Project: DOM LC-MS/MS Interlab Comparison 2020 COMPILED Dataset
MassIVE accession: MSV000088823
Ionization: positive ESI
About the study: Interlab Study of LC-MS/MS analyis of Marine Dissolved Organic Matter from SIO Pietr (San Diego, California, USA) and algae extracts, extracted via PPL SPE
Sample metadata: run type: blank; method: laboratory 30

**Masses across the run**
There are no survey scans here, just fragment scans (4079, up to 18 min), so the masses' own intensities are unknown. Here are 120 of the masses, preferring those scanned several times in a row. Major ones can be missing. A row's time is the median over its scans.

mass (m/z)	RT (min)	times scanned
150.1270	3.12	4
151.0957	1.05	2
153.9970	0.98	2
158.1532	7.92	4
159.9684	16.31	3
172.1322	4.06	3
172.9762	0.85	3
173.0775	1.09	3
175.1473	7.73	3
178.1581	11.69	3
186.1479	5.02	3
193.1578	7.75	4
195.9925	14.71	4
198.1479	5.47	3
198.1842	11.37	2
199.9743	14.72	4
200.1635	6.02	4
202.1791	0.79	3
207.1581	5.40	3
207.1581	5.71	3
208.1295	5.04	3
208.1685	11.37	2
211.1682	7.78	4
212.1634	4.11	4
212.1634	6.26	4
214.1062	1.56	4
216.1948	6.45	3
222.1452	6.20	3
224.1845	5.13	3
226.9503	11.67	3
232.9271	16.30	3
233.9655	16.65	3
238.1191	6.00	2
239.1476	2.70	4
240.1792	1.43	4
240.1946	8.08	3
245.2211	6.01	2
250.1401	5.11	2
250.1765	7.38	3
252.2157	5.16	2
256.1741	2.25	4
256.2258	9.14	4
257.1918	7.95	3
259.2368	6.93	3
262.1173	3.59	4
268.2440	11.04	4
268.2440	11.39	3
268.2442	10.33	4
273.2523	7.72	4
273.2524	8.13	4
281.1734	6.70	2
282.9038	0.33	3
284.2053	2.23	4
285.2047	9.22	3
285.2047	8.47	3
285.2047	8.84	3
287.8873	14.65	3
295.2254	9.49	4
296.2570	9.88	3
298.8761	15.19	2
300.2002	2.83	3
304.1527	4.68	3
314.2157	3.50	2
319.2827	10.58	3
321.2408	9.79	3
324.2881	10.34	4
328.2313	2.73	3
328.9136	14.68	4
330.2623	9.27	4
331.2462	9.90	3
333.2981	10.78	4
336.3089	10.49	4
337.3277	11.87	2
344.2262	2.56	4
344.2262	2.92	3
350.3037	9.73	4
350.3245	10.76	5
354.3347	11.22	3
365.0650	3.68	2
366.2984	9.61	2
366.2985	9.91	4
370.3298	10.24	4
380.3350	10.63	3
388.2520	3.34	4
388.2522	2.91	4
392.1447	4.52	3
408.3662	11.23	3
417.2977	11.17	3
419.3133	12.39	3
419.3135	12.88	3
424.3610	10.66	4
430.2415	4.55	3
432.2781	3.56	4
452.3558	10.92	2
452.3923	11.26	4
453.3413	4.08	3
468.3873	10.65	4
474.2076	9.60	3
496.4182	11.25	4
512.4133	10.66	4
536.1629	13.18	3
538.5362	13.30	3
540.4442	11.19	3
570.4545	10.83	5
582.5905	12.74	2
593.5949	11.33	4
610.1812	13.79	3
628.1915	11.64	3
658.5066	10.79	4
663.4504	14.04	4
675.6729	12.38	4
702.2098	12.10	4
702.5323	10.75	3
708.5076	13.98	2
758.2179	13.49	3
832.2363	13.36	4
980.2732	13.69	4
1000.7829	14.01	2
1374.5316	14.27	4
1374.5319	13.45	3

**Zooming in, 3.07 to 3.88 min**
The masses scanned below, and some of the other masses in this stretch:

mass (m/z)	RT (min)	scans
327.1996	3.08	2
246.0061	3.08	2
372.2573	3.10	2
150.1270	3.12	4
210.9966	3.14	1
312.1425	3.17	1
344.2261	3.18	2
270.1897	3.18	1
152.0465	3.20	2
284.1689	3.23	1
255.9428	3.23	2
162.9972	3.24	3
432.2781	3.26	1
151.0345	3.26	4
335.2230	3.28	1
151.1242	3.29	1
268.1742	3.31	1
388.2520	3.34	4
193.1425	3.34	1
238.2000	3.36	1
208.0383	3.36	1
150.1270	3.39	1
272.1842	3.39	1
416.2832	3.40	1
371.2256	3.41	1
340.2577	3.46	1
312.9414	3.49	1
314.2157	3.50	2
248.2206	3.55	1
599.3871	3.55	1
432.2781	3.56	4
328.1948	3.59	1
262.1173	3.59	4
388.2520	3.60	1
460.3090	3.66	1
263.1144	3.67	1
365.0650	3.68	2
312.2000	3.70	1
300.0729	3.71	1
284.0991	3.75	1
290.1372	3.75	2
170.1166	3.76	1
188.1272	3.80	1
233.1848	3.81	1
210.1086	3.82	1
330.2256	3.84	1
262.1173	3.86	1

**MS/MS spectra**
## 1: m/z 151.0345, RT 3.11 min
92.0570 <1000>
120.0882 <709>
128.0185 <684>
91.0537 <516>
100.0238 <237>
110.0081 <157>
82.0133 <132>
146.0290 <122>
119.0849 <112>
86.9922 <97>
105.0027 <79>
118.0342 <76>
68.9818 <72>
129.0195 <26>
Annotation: Reads as magnesium adduct ion (MgC5H7N2O2+). A better scan would help confirm this.

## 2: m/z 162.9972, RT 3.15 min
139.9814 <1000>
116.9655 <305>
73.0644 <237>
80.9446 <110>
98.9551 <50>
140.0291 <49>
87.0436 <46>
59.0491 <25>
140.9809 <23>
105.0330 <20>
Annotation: Reads as inorganic or metal-containing ion.

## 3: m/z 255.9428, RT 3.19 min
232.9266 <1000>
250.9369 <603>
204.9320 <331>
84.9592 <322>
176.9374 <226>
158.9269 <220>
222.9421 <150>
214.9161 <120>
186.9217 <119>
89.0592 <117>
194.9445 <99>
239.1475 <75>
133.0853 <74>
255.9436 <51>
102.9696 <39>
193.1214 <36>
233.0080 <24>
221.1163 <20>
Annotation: Reads as inorganic or metal-containing ion.

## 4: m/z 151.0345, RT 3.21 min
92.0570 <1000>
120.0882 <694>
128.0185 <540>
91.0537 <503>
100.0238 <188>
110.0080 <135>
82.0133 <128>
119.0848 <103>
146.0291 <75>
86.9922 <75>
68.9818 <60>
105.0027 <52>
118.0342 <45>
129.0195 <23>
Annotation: Reads as magnesium adduct ion (MgC5H7N2O2+). A better scan would help confirm this.

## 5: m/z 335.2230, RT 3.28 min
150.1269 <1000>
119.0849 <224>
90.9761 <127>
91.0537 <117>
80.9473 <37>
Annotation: Small ions: 150.1269 C10H16N+, 119.0849 C9H11+, 91.0537 C7H7+. Tentative formulas, best first: C20H32ClN2+ 0.46.

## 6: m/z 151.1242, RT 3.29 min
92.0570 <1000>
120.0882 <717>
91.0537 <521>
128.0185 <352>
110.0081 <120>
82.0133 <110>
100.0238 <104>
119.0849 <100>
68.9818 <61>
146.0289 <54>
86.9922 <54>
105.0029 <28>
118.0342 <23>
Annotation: Small ions: 119.0849 C9H11+, 91.0537 C7H7+. Often a marker: 91.0537 (benzyl or tropylium); isomers are possible.

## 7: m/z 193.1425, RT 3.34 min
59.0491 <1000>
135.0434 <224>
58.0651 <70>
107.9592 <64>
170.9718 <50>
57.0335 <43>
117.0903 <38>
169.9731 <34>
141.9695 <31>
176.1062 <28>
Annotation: Likely formula C9H20O4 ([M+H]+, ion C9H21O4+). Likely class: Organooxygen compounds.
Assigned peaks: 57.0335 C3H5O+; 59.0491 C3H7O+
Structure candidates for C9H20O4 [M+H]+, most likely first: 2-[2-(2-hydroxypropoxy)propoxy]propan-1-ol, CC(O)COC(C)COC(C)CO (0.34); 3-[3-(3-hydroxypropoxy)propoxy]propan-1-ol, OCCCOCCCOCCCO (0.28); 1-[2-(2-hydroxypropoxy)propoxy]propan-2-ol, CC(O)COCC(C)OCC(C)O (0.05); something else (0.33)

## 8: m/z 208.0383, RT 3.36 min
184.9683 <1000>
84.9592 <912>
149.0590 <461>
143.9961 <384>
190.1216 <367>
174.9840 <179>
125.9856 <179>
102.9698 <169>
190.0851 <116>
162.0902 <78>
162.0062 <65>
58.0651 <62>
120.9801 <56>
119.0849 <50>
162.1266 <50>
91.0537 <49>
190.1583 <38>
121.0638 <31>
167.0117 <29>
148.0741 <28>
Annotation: Reads as calcium adduct ion (CaC7H10N3O2+).

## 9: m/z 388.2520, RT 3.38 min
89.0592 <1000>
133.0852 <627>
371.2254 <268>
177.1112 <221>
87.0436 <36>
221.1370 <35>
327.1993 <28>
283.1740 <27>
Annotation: C16H34O9, seen as [M+NH4]+; assigned to Octaethylene glycol, OCCOCCOCCOCCOCCOCCOCCOCCO. Likely class: Organooxygen compounds.
Assigned peaks: 89.0592 C4H9O2+; 133.0852 C6H13O3+; 177.1112 C8H17O4+; 371.2254 C16H35O9+ loss of NH3
Structure candidates for C16H34O9 [M+NH4]+, most likely first: Octaethylene glycol, OCCOCCOCCOCCOCCOCCOCCOCCO (0.91); something else (0.09)

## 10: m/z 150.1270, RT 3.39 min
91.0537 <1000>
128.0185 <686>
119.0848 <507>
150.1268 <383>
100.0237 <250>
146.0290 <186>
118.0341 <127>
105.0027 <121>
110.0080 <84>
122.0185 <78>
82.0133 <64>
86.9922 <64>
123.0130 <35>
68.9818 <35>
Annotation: Ion formula C10H16N+; adduct and structure open. Likely class: Benzene and substituted derivatives.
Assigned peaks: 91.0537 C7H7+ loss of C3H9N; 119.0848 C9H11+ loss of CH5N; 150.1268 precursor

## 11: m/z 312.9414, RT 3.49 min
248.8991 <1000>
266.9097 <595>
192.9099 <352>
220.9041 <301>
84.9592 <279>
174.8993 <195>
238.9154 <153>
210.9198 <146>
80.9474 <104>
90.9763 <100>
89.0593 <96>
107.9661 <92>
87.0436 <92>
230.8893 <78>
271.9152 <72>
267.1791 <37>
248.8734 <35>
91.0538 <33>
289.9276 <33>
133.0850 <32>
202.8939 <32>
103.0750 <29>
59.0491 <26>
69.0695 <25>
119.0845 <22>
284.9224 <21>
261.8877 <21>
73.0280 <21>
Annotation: Reads as inorganic or metal-containing ion.

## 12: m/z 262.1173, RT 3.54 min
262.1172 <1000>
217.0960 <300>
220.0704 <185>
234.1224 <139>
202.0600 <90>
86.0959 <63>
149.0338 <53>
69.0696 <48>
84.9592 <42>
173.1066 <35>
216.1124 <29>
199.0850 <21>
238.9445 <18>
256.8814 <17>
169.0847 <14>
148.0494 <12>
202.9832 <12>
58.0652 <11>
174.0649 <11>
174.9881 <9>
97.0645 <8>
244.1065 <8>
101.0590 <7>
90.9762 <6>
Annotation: Putatively Imazapyr (C13H15N3O3, [M+H]+): CC(C)C1(C)N=C(c2ncccc2C(=O)O)NC1=O.
Assigned peaks: 69.0696 C5H9+; 86.0959 C5H12N+; 97.0645 C6H9O+; 148.0494 C7H6N3O+; 149.0338 C7H5N2O2+; 173.1066 C11H13N2+ loss of C2H3NO3; 174.0649 C9H8N3O+ loss of C4H8O2; 199.0850 C12H11N2O+ loss of CH5NO2; 202.0600 C10H8N3O2+ loss of C3H8O; 216.1124 C12H14N3O+ loss of CH2O2; 217.0960 C12H13N2O2+ loss of CH3NO; 220.0704 C10H10N3O3+ loss of C3H6; 234.1224 C12H16N3O2+ loss of CO; 244.1065 C13H14N3O2+ loss of H2O; 262.1172 precursor

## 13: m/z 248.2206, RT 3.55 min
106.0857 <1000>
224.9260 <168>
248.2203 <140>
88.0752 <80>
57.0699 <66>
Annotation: Likely formula C13H29NO3 ([M+H]+, ion C13H30NO3+). Likely class: Organonitrogen compounds.
Assigned peaks: 57.0699 C4H9+; 88.0752 C4H10NO+; 106.0857 C4H12NO2+; 248.2203 precursor

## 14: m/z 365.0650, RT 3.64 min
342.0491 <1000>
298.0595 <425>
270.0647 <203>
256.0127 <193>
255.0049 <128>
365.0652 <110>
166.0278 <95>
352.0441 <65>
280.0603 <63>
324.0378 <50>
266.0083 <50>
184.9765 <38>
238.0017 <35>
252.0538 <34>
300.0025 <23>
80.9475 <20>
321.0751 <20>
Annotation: Reads as iron adduct ion (FeC14H19N3O5+).

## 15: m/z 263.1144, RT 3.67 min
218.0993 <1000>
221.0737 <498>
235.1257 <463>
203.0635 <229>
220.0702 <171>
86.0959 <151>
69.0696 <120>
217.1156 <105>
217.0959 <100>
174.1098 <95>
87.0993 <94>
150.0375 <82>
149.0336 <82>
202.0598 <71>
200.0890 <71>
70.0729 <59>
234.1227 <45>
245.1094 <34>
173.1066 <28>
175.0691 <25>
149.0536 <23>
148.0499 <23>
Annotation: Small ions: 86.0959 C5H12N+, 69.0696 C5H9+. Often a marker: 86.0959 (leucine or isoleucine immonium); isomers are possible.

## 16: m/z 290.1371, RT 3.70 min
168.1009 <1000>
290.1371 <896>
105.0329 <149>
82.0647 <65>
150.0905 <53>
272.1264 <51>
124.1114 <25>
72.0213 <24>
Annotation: Benzoylecgonine, C16H19NO4, [M+H]+, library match (level 2). SMILES CN1C2CCC1C(C(=O)O)C(OC(=O)c1ccccc1)C2. Compound class: Benzenoids / Benzene and substituted derivatives.
Assigned peaks: 82.0647 C5H8N+; 105.0329 C7H5O+ benzoyl; 124.1114 C8H14N+; 150.0905 C9H12NO+; 168.1009 C9H14NO2+; 272.1264 C16H18NO3+ loss of H2O; 290.1371 precursor

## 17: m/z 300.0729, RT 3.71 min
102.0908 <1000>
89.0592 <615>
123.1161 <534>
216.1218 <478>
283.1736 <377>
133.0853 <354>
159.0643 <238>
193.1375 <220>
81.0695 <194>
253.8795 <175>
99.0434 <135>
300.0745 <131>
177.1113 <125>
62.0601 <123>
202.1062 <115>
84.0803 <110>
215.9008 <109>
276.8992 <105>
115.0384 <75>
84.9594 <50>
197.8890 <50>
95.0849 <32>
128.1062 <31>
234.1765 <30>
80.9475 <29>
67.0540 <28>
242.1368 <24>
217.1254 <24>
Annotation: Best ion formula, uncertain: C13H15KN3O3+. Another ion of the same compound would help confirm this.

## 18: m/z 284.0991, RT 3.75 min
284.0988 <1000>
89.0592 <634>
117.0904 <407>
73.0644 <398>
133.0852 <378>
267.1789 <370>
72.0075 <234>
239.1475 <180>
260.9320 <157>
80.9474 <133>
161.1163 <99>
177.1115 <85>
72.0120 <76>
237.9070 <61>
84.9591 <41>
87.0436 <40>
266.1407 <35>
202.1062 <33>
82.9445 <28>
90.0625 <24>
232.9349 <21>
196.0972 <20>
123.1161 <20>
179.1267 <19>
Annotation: Ion formula C13H15N3NaO3+; adduct and structure open. Another ion of the same compound would help confirm this.

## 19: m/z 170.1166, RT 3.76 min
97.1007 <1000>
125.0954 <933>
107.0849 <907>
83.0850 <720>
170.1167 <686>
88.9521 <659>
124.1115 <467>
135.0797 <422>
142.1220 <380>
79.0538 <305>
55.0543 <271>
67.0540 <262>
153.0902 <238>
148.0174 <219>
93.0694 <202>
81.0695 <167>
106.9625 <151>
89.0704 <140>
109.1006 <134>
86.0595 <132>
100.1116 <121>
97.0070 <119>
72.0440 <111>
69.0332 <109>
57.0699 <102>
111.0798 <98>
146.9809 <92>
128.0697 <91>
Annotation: Ion formula C9H16NO2+; adduct and structure open.
Assigned peaks: 55.0543 C4H7+; 57.0699 C4H9+; 67.0540 C5H7+; 69.0332 C4H5O+; 72.0440 C3H6NO+ loss of C6H10O; 79.0538 C6H7+ loss of C3H9NO2; 81.0695 C6H9+ loss of C3H7NO2; 83.0850 C6H11+ loss of C3H5NO2; 86.0595 C4H8NO+ loss of C5H8O; 93.0694 C7H9+ loss of C2H7NO2; 97.1007 C7H13+ loss of C2H3NO2; 100.1116 C6H14N+ loss of C3H2O2; 107.0849 C8H11+ loss of CH5NO2; 109.1006 C8H13+ loss of CH3NO2; 111.0798 C7H11O+ loss of C2H5NO; 124.1115 C8H14N+ loss of CH2O2; 125.0954 C8H13O+ loss of CH3NO; 128.0697 C6H10NO2+ loss of C3H6; 135.0797 C9H11O+ loss of H2O + NH3; 142.1220 C8H16NO+ loss of CO; 153.0902 C9H13O2+ loss of NH3; 170.1167 precursor

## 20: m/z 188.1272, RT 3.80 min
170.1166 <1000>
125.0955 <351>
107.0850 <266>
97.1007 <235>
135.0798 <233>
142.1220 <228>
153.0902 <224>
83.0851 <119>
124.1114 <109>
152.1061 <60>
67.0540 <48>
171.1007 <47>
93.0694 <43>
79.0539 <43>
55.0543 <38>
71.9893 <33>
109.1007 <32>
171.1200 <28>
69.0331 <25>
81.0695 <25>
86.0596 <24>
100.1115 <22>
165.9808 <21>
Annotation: Tentatively 9-amino-9-oxononanoic acid, NC(=O)CCCCCCCC(=O)O (C9H17NO3, [M+H]+). Likely class: Fatty Acyls.
Assigned peaks: 67.0540 C5H7+; 79.0539 C6H7+; 83.0851 C6H11+; 93.0694 C7H9+; 97.1007 C7H13+ loss of C2H5NO3; 107.0850 C8H11+; 124.1114 C8H14N+ loss of CH2O2 + H2O; 125.0955 C8H13O+ loss of CH5NO2; 135.0798 C9H11O+ loss of 2 H2O + NH3; 142.1220 C8H16NO+ loss of CH2O2; 152.1061 C9H14NO+ loss of 2 H2O; 153.0902 C9H13O2+ loss of H2O + NH3; 170.1166 C9H16NO2+ loss of H2O; 171.1007 C9H15O3+ loss of NH3
Structure candidates for C9H17NO3 [M+H]+, most likely first: 9-amino-9-oxononanoic acid, NC(=O)CCCCCCCC(=O)O (0.53); 8-amino-7-oxononanoic acid, CC(N)C(=O)CCCCCC(=O)O (0.07); 8-amino-2-methyl-8-oxooctanoic acid, CC(CCCCCC(N)=O)C(=O)O (0.05); something else (0.35)

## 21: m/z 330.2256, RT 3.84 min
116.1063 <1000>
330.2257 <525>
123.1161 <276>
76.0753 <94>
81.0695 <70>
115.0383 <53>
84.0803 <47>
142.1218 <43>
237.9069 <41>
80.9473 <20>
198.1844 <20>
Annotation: Likely formula C17H31NO5 ([M+H]+, ion C17H32NO5+). Likely class: Fatty Acyls.
Assigned peaks: 76.0753 C3H10NO+; 81.0695 C6H9+; 84.0803 C5H10N+; 115.0383 C5H7O3+; 116.1063 C6H14NO+; 123.1161 C9H15+; 142.1218 C8H16NO+; 330.2257 precursor
Structure candidates for C17H31NO5 [M+H]+, most likely first: COCCN1C(C)(C)CC(OC(=O)CCCC(=O)O)CC1(C)C (in silico) (0.09); COCCN1C(C)(C)CC(OC(=O)CCC(=O)OC)CC1(C)C (in silico) (0.06); something else (0.85)

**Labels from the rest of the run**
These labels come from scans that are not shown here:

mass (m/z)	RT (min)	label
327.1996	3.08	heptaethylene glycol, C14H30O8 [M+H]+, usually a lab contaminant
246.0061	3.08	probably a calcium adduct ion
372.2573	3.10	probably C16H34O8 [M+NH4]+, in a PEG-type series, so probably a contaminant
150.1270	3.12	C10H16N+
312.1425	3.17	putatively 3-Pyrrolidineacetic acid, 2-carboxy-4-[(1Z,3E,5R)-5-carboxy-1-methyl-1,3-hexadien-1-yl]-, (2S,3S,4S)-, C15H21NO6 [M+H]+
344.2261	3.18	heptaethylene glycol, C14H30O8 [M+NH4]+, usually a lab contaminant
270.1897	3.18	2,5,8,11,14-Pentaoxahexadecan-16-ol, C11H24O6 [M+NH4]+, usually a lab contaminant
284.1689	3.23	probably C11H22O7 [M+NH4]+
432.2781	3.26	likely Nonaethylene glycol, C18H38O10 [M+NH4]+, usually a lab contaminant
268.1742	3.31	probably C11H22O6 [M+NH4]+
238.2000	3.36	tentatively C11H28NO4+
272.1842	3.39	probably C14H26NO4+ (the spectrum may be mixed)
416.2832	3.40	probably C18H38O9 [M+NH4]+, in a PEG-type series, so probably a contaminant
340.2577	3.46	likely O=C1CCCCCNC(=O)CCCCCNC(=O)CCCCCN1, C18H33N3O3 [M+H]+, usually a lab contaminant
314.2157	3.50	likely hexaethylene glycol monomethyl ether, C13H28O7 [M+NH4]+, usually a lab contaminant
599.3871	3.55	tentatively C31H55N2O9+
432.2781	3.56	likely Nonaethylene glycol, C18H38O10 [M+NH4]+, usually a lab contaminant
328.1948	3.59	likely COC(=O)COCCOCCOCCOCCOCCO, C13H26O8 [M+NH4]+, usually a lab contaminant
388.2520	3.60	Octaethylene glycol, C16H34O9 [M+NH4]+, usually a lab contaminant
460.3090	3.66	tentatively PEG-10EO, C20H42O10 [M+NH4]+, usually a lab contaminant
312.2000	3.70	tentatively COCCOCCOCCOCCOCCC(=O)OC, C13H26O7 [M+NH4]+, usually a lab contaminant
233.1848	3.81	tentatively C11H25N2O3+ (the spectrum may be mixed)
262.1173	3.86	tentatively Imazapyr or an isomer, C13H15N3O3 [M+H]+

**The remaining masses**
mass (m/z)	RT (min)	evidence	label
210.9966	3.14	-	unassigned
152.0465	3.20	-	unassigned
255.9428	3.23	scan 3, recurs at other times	probably an inorganic or metal-containing ion (perhaps background, or a peak's tail)
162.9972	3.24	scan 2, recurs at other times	probably an inorganic or metal-containing ion (perhaps background, or a peak's tail)
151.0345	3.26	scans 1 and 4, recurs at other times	probably a magnesium adduct ion (perhaps background, or a peak's tail)
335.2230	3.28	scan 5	unassigned
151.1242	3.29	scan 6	unassigned
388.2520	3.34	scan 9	Octaethylene glycol, C16H34O9 [M+NH4]+, usually a lab contaminant
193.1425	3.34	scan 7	probably C9H20O4 [M+H]+
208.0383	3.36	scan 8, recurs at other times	probably a calcium adduct ion (perhaps background, or a peak's tail)
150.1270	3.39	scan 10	C10H16N+
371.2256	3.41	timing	probably [M+H]+ of the molecule that gives 388.2520 (Octaethylene glycol), usually a lab contaminant
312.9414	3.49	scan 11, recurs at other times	probably an inorganic or metal-containing ion (perhaps background, or a peak's tail)
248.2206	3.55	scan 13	probably C13H29NO3 [M+H]+
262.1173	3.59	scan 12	putatively Imazapyr, C13H15N3O3 [M+H]+
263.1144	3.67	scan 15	unassigned
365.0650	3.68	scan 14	probably an iron adduct ion
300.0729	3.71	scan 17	tentatively C13H15KN3O3+
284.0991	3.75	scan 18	probably C13H15N3NaO3+
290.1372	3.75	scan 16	putatively Benzoylecgonine, C16H19NO4 [M+H]+
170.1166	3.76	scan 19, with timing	probably [M+H-H2O]+ of the molecule that gives 188.1272 (tentatively 9-amino-9-oxononanoic acid)
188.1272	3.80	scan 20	tentatively 9-amino-9-oxononanoic acid, C9H17NO3 [M+H]+
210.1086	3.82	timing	probably [M+Na]+ of the molecule that gives 188.1272 (tentatively 9-amino-9-oxononanoic acid)
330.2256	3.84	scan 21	probably C17H31NO5 [M+H]+

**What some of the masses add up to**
- At 3.34 min, 2 masses probably come from one molecule, Octaethylene glycol (C16H34O9), usually a lab contaminant: 388.2520 [M+NH4]+ and 371.2256 [M+H]+.
- At 3.80 min, 3 masses probably come from one molecule, tentatively 9-amino-9-oxononanoic acid (C9H17NO3): 188.1272 [M+H]+, 210.1086 [M+Na]+ and 170.1166 [M+H-H2O]+.